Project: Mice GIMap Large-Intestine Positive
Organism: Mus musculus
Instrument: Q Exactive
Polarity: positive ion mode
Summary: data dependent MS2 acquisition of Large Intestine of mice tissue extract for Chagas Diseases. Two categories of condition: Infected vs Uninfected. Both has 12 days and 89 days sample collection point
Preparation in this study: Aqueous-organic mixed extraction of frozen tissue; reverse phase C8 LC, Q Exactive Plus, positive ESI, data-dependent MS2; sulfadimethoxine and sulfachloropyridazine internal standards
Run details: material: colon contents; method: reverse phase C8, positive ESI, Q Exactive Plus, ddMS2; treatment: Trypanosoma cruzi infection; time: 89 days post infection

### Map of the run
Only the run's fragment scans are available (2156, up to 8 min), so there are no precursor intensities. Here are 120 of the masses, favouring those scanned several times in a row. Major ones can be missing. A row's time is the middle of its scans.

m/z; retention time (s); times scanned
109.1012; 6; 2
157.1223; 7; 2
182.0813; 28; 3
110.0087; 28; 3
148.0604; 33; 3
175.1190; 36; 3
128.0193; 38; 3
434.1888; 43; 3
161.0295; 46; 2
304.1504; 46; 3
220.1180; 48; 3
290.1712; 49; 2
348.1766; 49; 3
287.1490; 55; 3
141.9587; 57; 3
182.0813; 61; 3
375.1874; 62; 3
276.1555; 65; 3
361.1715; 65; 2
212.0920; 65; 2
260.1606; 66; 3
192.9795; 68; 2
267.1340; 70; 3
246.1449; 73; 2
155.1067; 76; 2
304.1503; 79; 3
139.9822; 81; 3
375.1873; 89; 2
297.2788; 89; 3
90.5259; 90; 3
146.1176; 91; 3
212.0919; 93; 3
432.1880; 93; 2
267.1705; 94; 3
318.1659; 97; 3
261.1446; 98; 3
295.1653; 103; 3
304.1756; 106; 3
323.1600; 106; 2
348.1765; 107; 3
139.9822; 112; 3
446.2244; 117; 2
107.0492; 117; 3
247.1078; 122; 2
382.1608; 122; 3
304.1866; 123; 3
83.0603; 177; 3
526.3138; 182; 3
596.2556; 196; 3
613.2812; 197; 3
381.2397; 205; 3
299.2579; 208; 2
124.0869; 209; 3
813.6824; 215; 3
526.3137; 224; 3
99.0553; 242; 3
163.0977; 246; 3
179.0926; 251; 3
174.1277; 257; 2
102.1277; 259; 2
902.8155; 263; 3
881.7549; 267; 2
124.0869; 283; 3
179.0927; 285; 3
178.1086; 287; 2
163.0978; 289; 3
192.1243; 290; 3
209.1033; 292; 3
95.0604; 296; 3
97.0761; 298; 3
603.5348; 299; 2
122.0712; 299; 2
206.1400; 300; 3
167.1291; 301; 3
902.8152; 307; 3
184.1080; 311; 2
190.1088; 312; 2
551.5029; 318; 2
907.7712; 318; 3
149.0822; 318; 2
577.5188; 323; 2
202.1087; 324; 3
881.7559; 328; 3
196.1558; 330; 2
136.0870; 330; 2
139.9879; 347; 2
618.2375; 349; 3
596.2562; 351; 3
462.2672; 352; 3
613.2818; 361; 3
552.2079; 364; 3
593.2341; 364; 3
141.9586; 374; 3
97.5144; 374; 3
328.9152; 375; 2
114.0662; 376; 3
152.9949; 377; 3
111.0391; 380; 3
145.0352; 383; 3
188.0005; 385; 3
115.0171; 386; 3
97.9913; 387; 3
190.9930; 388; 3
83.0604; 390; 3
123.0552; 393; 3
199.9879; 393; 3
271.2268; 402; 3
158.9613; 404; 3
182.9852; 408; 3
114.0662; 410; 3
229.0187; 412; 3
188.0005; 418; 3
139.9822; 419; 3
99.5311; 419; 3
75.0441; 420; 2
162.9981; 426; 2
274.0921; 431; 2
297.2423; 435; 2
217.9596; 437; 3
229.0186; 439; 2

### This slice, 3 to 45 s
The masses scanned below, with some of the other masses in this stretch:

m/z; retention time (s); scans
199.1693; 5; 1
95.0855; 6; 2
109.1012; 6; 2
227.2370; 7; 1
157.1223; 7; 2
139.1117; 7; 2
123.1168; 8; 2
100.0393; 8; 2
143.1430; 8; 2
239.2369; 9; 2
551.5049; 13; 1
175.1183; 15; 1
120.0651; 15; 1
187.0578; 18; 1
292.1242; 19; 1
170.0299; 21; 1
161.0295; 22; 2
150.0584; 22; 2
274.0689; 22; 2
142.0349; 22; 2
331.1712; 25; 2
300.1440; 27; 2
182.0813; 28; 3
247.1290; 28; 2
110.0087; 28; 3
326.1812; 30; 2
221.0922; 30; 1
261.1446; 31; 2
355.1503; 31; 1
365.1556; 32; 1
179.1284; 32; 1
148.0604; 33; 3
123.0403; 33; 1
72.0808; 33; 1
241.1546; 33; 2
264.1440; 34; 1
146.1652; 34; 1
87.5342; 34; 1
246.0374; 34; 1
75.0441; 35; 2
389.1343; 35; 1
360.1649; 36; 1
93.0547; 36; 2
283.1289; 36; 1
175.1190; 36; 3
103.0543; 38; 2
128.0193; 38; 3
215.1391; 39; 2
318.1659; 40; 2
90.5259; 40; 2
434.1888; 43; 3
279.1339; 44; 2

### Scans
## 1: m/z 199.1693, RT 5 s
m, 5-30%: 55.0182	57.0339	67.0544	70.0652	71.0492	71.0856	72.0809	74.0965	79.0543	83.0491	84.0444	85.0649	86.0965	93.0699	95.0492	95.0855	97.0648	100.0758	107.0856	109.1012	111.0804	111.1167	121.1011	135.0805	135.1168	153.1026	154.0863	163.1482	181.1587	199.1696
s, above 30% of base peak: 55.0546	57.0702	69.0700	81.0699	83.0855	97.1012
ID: Putatively 12-Hydroxy lauric acid (C12H24O3, [M+H-H2O]+): C(=O)(O)CCCCCCCCCCCO Lipid shorthand: FA 12:0;O. Ambiguous: 3-hydroxylauric acid fits too. Compound class: Organic acids and derivatives / Hydroxy acids and derivatives.
Peaks:
  55.0182 C3H3O+ (loss of C9H20O)
  55.0546 C4H7+ (loss of C8H16O2)
  57.0339 C3H5O+ (loss of C9H18O)
  57.0702 C4H9+ (loss of C8H14O2)
  67.0544 C5H7+ (loss of C7H16O2)
  69.0700 C5H9+ (loss of C7H14O2)
  71.0492 C4H7O+ (loss of C8H16O)
  71.0856 C5H11+ (loss of C7H12O2)
  79.0543 C6H7+
  81.0699 C6H9+ (loss of C6H14O2)
  83.0491 C5H7O+ (loss of C7H16O)
  83.0855 C6H11+ (loss of C6H12O2)
  85.0649 C5H9O+ (loss of C7H14O)
  93.0699 C7H9+
  95.0855 C7H11+ (loss of C5H12O2)
  97.0648 C6H9O+ (loss of C6H14O)
  97.1012 C7H13+ (loss of C5H10O2)
  107.0856 C8H11+
  109.1012 C8H13+ (loss of C4H10O2)
  111.0804 C7H11O+ (loss of C5H12O)
  111.1167 C8H15+ (loss of C4H8O2)
  121.1011 C9H13+
  135.1168 C10H15+
  163.1482 C12H19+ (loss of 2 H2O)
  181.1587 C12H21O+ (loss of H2O)
  199.1696 C12H23O2+ (precursor)

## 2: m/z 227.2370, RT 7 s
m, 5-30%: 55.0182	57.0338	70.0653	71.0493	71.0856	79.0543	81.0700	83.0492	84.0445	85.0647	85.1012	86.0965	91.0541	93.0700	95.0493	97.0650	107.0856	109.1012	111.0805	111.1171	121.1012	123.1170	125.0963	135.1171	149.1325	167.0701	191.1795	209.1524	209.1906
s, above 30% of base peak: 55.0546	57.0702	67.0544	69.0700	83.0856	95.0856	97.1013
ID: Level 4: C15H30O | [M+H]+.
Peaks:
  55.0546 C4H7+ (loss of C11H24O)
  57.0338 C3H5O+ (loss of C12H26)
  57.0702 C4H9+ (loss of C11H22O)
  67.0544 C5H7+
  69.0700 C5H9+ (loss of C10H22O)
  71.0493 C4H7O+ (loss of C11H24)
  71.0856 C5H11+ (loss of C10H20O)
  81.0700 C6H9+
  83.0856 C6H11+ (loss of C9H20O)
  85.0647 C5H9O+ (loss of C10H22)
  85.1012 C6H13+ (loss of C9H18O)
  95.0856 C7H11+
  97.1013 C7H13+ (loss of C8H18O)
  109.1012 C8H13+
  111.1171 C8H15+ (loss of C7H16O)
  123.1170 C9H15+

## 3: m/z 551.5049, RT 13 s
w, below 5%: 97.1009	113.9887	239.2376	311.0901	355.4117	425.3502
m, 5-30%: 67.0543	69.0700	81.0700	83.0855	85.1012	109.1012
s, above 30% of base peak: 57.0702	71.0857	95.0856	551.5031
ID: Ion formula probably C35H67O4+.
Peaks:
  57.0702 C4H9+
  67.0543 C5H7+
  69.0700 C5H9+
  71.0857 C5H11+
  81.0700 C6H9+
  83.0855 C6H11+
  85.1012 C6H13+
  95.0856 C7H11+
  97.1009 C7H13+
  109.1012 C8H13+
  239.2376 C16H31O+
  551.5031 C35H67O4+ (precursor)

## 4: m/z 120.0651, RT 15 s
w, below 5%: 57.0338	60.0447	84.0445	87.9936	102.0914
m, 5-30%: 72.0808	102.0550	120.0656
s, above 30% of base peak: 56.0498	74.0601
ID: C4H10NO3+; most likely C4H9NO3 as [M+H]+. No structure assigned. (p = 1.00). Likely class: Carboxylic acids and derivatives.
Possible structures for C4H9NO3 [M+H]+ (probability):
  threonine, CC(O)C(N)C(=O)O 0.16
  something else 0.84
Peaks:
  56.0498 C3H6N+ (loss of CH2O2 + H2O)
  74.0601 C3H8NO+ (loss of CH2O2)
  84.0445 C4H6NO+ (loss of 2 H2O)
  102.0550 C4H8NO2+ (loss of H2O)
  120.0656 C4H10NO3+ (precursor)

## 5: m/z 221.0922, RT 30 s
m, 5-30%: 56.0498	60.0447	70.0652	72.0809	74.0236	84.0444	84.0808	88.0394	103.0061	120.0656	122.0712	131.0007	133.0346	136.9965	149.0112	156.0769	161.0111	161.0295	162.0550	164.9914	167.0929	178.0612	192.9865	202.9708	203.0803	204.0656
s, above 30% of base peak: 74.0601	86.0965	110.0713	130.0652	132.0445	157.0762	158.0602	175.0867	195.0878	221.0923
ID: Ion formula C11H13N2O3+; adduct and structure open. (p = 0.98).
Peaks:
  56.0498 C3H6N+ (loss of C8H7NO3)
  60.0447 C2H6NO+ (loss of C9H7NO2)
  70.0652 C4H8N+ (loss of C7H5NO3)
  74.0236 C2H4NO2+ (loss of C9H9NO)
  74.0601 C3H8NO+ (loss of C8H5NO2)
  84.0444 C4H6NO+ (loss of C7H7NO2)
  84.0808 C5H10N+ (loss of C6H3NO3)
  88.0394 C3H6NO2+ (loss of C8H7NO)
  130.0652 C9H8N+ (loss of C2H5NO3)
  132.0445 C8H6NO+ (loss of C3H7NO2)
  157.0762 C10H9N2+ (loss of CH2O2 + H2O)
  158.0602 C10H8NO+ (loss of CH5NO2)
  162.0550 C9H8NO2+ (loss of C2H5NO)
  175.0867 C10H11N2O+ (loss of CH2O2)
  204.0656 C11H10NO3+ (loss of NH3)
  221.0923 C11H13N2O3+ (precursor)

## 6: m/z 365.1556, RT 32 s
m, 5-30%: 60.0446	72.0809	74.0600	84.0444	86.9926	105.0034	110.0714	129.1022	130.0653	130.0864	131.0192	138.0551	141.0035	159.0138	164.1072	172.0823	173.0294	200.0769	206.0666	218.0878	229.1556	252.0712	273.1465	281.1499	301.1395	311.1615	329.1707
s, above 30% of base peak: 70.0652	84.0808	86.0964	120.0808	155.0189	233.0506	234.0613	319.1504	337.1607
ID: Best formula C14H24N2O9 as [M+H]+; not identified further.
Peaks:
  60.0446 C2H6NO+
  70.0652 C4H8N+
  72.0809 C4H10N+
  74.0600 C3H8NO+
  84.0444 C4H6NO+
  84.0808 C5H10N+
  86.0964 C5H12N+
  120.0808 C8H10N+
  129.1022 C6H13N2O+
  130.0653 C9H8N+
  130.0864 C6H12NO2+
  138.0551 C7H8NO2+
  164.1072 C10H14NO+
  200.0769 C5H14NO7+ (loss of C9H11NO2)
  206.0666 C7H12NO6+ (loss of C7H13NO3)
  229.1556 C11H21N2O3+ (loss of C3H4O6)
  234.0613 C8H12NO7+ (loss of C6H13NO2)
  252.0712 C8H14NO8+ (loss of C6H11NO)
  301.1395 C13H21N2O6+ (loss of CH2O2 + H2O)
  319.1504 C13H23N2O7+ (loss of CH2O2)
  337.1607 C13H25N2O8+ (loss of CO)

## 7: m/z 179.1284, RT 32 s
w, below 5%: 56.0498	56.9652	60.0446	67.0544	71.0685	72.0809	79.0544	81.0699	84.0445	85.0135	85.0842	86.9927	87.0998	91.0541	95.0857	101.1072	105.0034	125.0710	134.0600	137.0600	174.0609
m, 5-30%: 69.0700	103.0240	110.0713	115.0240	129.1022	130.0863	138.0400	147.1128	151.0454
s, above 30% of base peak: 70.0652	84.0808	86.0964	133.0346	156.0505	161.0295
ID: Ion formula probably C9H15N4+. The call may need more than this one scan. (p = 0.53).
Peaks:
  69.0700 C5H9+ (loss of C4H6N4)
  70.0652 C4H8N+ (loss of C5H7N3)
  84.0808 C5H10N+ (loss of C4H5N3)
  86.0964 C5H12N+ (loss of C4H3N3)
  110.0713 C5H8N3+ (loss of C4H7N)

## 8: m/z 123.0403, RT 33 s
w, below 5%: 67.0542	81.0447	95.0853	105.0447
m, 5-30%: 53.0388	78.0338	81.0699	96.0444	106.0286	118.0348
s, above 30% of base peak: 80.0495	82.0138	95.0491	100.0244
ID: Reads as magnesium adduct ion (MgC4H7N2O+). (p = 0.75)

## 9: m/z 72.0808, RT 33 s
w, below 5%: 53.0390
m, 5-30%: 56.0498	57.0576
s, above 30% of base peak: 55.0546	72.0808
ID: Ion formula C4H10N+; adduct and structure open. Possibly formed in the source. (p = 1.00).
Peaks:
  55.0546 C4H7+ (loss of NH3)
  56.0498 C3H6N+ (loss of CH4)
  72.0808 C4H10N+ (precursor)

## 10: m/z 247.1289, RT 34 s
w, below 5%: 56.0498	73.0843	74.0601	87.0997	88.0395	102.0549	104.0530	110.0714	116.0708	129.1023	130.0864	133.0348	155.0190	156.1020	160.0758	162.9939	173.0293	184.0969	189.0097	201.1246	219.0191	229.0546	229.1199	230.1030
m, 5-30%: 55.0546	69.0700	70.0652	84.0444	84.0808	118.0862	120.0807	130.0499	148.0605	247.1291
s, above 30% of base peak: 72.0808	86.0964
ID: Likely Val-Glu, CC(C)C(N)C(=O)NC(CCC(=O)O)C(=O)O or a close isomer (C10H18N2O5, [M+H]+). (p = 0.70). Likely class: Carboxylic acids and derivatives.
Peaks:
  55.0546 C4H7+ (loss of C6H12N2O5)
  56.0498 C3H6N+ (loss of C7H13NO5)
  69.0700 C5H9+ (loss of C5H10N2O5)
  70.0652 C4H8N+ (loss of C6H11NO5)
  72.0808 C4H10N+ (loss of C6H9NO5)
  84.0444 C4H6NO+ (loss of C6H13NO4)
  84.0808 C5H10N+ (loss of C5H9NO5)
  86.0964 C5H12N+ (loss of C5H7NO5)
  118.0862 C5H12NO2+ (loss of C5H7NO3)
  120.0807 C8H10N+
  130.0499 C5H8NO3+ (loss of C5H11NO2)
  148.0605 C5H10NO4+ (loss of C5H9NO)
  184.0969 C9H14NO3+ (loss of CH5NO2)
  247.1291 C10H19N2O5+ (precursor)

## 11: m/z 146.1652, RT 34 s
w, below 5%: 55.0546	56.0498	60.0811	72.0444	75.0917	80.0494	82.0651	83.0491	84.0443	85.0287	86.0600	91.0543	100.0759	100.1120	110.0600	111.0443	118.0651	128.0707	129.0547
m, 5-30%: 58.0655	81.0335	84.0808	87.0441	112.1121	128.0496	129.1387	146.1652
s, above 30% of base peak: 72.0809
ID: Tentatively spermidine, NCCCCNCCCN (C7H19N3, [M+H]+). (p = 0.63). Likely class: Organonitrogen compounds.
Possible structures for C7H19N3 [M+H]+ (probability):
  spermidine, NCCCCNCCCN 0.63
  something else 0.37
Peaks:
  58.0655 C3H8N+ (loss of C4H12N2)
  72.0809 C4H10N+ (loss of C3H10N2)
  75.0917 C3H11N2+ (loss of C4H9N)
  129.1387 C7H17N2+ (loss of NH3)
  146.1652 C7H20N3+ (precursor)

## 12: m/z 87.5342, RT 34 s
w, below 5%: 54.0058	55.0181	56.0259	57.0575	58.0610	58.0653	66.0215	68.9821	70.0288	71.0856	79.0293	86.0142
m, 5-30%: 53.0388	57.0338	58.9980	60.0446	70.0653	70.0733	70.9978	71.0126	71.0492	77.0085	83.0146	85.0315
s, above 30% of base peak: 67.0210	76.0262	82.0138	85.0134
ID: Unassigned.

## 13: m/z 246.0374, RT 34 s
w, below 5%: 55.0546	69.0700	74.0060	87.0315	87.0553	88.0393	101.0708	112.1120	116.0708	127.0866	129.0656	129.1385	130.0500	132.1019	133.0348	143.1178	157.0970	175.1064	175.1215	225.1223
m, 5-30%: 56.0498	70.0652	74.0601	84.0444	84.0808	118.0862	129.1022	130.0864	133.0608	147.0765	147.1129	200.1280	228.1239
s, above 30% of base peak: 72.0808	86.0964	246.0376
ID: Fragments with one fitting formula: 129.0656 C5H9N2O2+, 101.0708 C4H9N2O+, 88.0393 C3H6NO2+, 87.0553 C3H7N2O+, 84.0444 C4H6NO+, 74.0601 C3H8NO+, 56.0498 C3H6N+, 55.0546 C4H7+. Often a marker: 84.0444 (glutamate or glutamine fragment); isomers are possible. Ranked ion formulas (unconfirmed): C5H13NO8P+ 0.22; C7H13KNO6+ 0.11.

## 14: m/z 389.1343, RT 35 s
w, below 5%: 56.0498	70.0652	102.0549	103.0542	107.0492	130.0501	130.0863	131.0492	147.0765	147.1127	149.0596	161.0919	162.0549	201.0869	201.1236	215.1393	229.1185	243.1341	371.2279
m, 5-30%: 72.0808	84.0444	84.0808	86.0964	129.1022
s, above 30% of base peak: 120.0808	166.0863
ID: Ranked ion formulas (unconfirmed): C19H21N2O7+ 0.83. The first would be C19H20N2O7 as [M+H]+. Assuming C19H21N2O7+: peaks explained: 166.0863 C9H12NO2+, 162.0549 C9H8NO2+, 147.0765 C5H11N2O3+, 129.1022 C6H13N2O+, 120.0808 C8H10N+, 103.0542 C8H7+, 102.0549 C4H8NO2+, 86.0964 C5H12N+, 84.0808 C5H10N+, 84.0444 C4H6NO+, 72.0808 C4H10N+, 70.0652 C4H8N+.

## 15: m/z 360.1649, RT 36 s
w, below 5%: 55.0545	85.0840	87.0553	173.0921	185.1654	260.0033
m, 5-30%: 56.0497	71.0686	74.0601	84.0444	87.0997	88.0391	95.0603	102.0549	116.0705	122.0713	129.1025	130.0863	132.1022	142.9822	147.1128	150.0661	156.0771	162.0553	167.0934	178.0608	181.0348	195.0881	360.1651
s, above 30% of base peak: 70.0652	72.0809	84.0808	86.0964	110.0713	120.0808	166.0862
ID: Ion formula probably C17H22N5O4+. (p = 0.69).
Possible structures for C17H21N5O4 [M+H]+ (probability):
  NC(Cc1cnc[nH]1)C(=O)NCC(=O)NC(Cc1ccccc1)C(=O)O 0.17
  NCC(=O)NC(Cc1c[nH]cn1)C(=O)NC(Cc1ccccc1)C(=O)O 0.13
  something else 0.70
Peaks:
  55.0545 C4H7+
  56.0497 C3H6N+
  70.0652 C4H8N+
  72.0809 C4H10N+
  74.0601 C3H8NO+
  84.0444 C4H6NO+
  84.0808 C5H10N+
  86.0964 C5H12N+
  88.0391 C3H6NO2+
  95.0603 C5H7N2+
  102.0549 C4H8NO2+
  110.0713 C5H8N3+
  116.0705 C5H10NO2+
  120.0808 C8H10N+
  122.0713 C6H8N3+
  129.1025 C6H13N2O+
  130.0863 C6H12NO2+
  132.1022 C6H14NO2+
  147.1128 C6H15N2O2+
  150.0661 C7H8N3O+
  156.0771 C6H10N3O2+
  162.0553 C9H8NO2+ (loss of C8H14N4O2)
  166.0862 C9H12NO2+ (loss of C8H10N4O2)
  167.0934 C7H11N4O+ (loss of C10H11NO3)
  178.0608 C8H8N3O2+ (loss of C9H14N2O2)
  181.0348 C6H5N4O3+ (loss of C11H17NO)
  195.0881 C8H11N4O2+ (loss of C9H11NO2)
  360.1651 C17H22N5O4+ (precursor)

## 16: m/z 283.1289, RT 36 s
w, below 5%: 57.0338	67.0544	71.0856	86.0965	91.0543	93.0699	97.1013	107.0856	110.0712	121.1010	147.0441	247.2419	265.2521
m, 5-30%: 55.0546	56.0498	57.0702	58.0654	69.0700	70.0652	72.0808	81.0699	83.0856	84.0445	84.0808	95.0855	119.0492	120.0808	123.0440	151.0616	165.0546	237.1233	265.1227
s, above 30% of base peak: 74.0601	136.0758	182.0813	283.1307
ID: Likely Thr-Tyr, CC(O)C(N)C(=O)NC(Cc1ccc(O)cc1)C(=O)O or a close isomer (C13H18N2O5, [M+H]+). (p = 0.74). Likely class: Carboxylic acids and derivatives.
Peaks:
  55.0546 C4H7+
  56.0498 C3H6N+
  57.0702 C4H9+
  58.0654 C3H8N+
  67.0544 C5H7+
  69.0700 C5H9+
  70.0652 C4H8N+
  72.0808 C4H10N+
  74.0601 C3H8NO+
  81.0699 C6H9+
  83.0856 C6H11+
  84.0445 C4H6NO+ (loss of C9H13NO4)
  84.0808 C5H10N+ (loss of C8H9NO5)
  91.0543 C7H7+ (loss of C6H12N2O5)
  93.0699 C7H9+ (loss of C6H10N2O5)
  95.0855 C7H11+ (loss of C6H8N2O5)
  119.0492 C8H7O+ (loss of C5H12N2O4)
  120.0808 C8H10N+ (loss of C5H9NO5)
  123.0440 C7H7O2+ (loss of C6H12N2O3)
  136.0758 C8H10NO+ (loss of C5H9NO4)
  147.0441 C9H7O2+ (loss of C4H12N2O3)
  165.0546 C9H9O3+ (loss of C4H10N2O2)
  182.0813 C9H12NO3+ (loss of C4H7NO2)
  237.1233 C12H17N2O3+ (loss of CH2O2)
  283.1307 C13H19N2O5+ (precursor)

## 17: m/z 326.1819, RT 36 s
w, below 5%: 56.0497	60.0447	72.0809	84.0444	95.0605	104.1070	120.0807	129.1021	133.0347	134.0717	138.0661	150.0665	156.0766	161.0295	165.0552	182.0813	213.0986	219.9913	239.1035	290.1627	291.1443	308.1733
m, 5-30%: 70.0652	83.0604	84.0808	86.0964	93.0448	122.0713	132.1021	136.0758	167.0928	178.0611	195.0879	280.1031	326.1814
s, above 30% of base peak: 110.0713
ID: C14H24N5O4+; most likely C14H23N5O4 as [M+H]+. No structure assigned. (p = 0.98). Likely class: Polypeptides.
Possible structures for C14H23N5O4 [M+H]+ (probability):
  CC(C)CC(NC(=O)CNC(=O)C(N)Cc1cnc[nH]1)C(=O)O 0.06
  CCC(C)C(NC(=O)CNC(=O)C(N)Cc1cnc[nH]1)C(=O)O 0.05
  something else 0.89
Peaks:
  70.0652 C4H8N+
  83.0604 C4H7N2+
  84.0808 C5H10N+
  86.0964 C5H12N+
  93.0448 C5H5N2+
  110.0713 C5H8N3+
  122.0713 C6H8N3+
  132.1021 C6H14NO2+ (loss of C8H10N4O2)
  136.0758 C8H10NO+ (loss of C6H14N4O3)
  167.0928 C7H11N4O+ (loss of C7H13NO3)
  178.0611 C8H8N3O2+ (loss of C6H16N2O2)
  182.0813 C9H12NO3+ (loss of C5H12N4O)
  195.0879 C8H11N4O2+ (loss of C6H13NO2)
  326.1814 C14H24N5O4+ (precursor)

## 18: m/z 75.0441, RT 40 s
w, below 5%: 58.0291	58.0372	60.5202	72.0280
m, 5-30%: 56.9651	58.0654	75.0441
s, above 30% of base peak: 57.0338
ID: C3H7O2+; most likely C3H6O2 as [M+H]+. No structure assigned. (p = 0.98).
Possible structures (probability):
  propionate, CCC(=O)O as [M+H]+ 0.21
  Reuterin, O=CCCO as [M+H]+ 0.13
  Hydroxyacetone, CC(=O)CO as [M+H]+ 0.11
  Glycerol, OCC(O)CO as [M+H-H2O]+ 0.05
  something else 0.50
Peaks:
  57.0338 C3H5O+ (loss of H2O)
  75.0441 C3H7O2+ (precursor)

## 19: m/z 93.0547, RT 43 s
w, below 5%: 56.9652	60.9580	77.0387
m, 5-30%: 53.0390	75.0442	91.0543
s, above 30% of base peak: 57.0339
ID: Tentatively Glycerol, OCC(O)CO (C3H8O3, [M+H]+). (p = 0.57). Likely class: Organooxygen compounds.
Possible structures for C3H8O3 [M+H]+ (probability):
  Glycerol, OCC(O)CO 0.57
  something else 0.43
Peaks:
  57.0339 C3H5O+ (loss of 2 H2O)
  75.0442 C3H7O2+ (loss of H2O)

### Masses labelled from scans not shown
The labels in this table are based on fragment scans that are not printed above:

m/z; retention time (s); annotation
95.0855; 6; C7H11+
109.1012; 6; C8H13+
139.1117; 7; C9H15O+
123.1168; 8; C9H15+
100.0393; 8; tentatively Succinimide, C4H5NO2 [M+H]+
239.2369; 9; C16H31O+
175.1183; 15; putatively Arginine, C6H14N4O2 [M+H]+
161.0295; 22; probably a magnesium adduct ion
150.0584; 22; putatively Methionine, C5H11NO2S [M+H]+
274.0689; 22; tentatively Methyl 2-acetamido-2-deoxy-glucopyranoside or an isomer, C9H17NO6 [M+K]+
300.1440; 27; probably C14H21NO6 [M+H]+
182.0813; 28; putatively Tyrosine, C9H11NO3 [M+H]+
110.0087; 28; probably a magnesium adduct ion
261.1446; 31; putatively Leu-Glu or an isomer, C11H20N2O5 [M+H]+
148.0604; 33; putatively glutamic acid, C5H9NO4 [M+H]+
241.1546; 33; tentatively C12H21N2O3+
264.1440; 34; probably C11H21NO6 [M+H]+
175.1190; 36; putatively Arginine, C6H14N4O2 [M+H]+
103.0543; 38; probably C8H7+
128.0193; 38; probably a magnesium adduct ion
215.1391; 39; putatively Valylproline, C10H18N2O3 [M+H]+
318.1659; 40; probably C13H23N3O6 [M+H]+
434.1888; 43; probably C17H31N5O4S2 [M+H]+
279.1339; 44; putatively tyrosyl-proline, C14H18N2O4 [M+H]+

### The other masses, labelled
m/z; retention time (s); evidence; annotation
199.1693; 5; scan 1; putatively 12-Hydroxy lauric acid or an isomer, C12H24O3 [M+H-H2O]+
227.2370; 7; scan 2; probably C15H30O [M+H]+
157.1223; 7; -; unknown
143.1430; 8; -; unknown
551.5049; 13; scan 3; tentatively C35H67O4+
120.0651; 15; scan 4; probably C4H9NO3 [M+H]+
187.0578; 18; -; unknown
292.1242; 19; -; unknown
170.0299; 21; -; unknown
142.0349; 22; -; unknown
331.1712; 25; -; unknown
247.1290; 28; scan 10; likely Val-Glu or an isomer, C10H18N2O5 [M+H]+
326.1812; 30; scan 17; probably C14H23N5O4 [M+H]+
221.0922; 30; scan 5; C11H13N2O3+
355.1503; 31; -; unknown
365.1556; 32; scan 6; probably C14H24N2O9 [M+H]+
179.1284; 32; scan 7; tentatively C9H15N4+
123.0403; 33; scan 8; probably a magnesium adduct ion
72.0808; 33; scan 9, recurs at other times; C4H10N+ (perhaps background, or a peak's tail)
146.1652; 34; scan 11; tentatively spermidine, C7H19N3 [M+H]+
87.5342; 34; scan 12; unknown
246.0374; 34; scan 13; unknown
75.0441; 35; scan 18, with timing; probably [M+H-H2O]+ of the molecule that gives 93.0547 (tentatively Glycerol)
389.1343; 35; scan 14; unknown
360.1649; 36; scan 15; tentatively C17H22N5O4+
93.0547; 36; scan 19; tentatively Glycerol, C3H8O3 [M+H]+
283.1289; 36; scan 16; likely Thr-Tyr or an isomer, C13H18N2O5 [M+H]+
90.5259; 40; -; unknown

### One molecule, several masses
- At 36 s, 2 masses probably come from one molecule, tentatively Glycerol (C3H8O3): 93.0547 [M+H]+ and 75.0441 [M+H-H2O]+.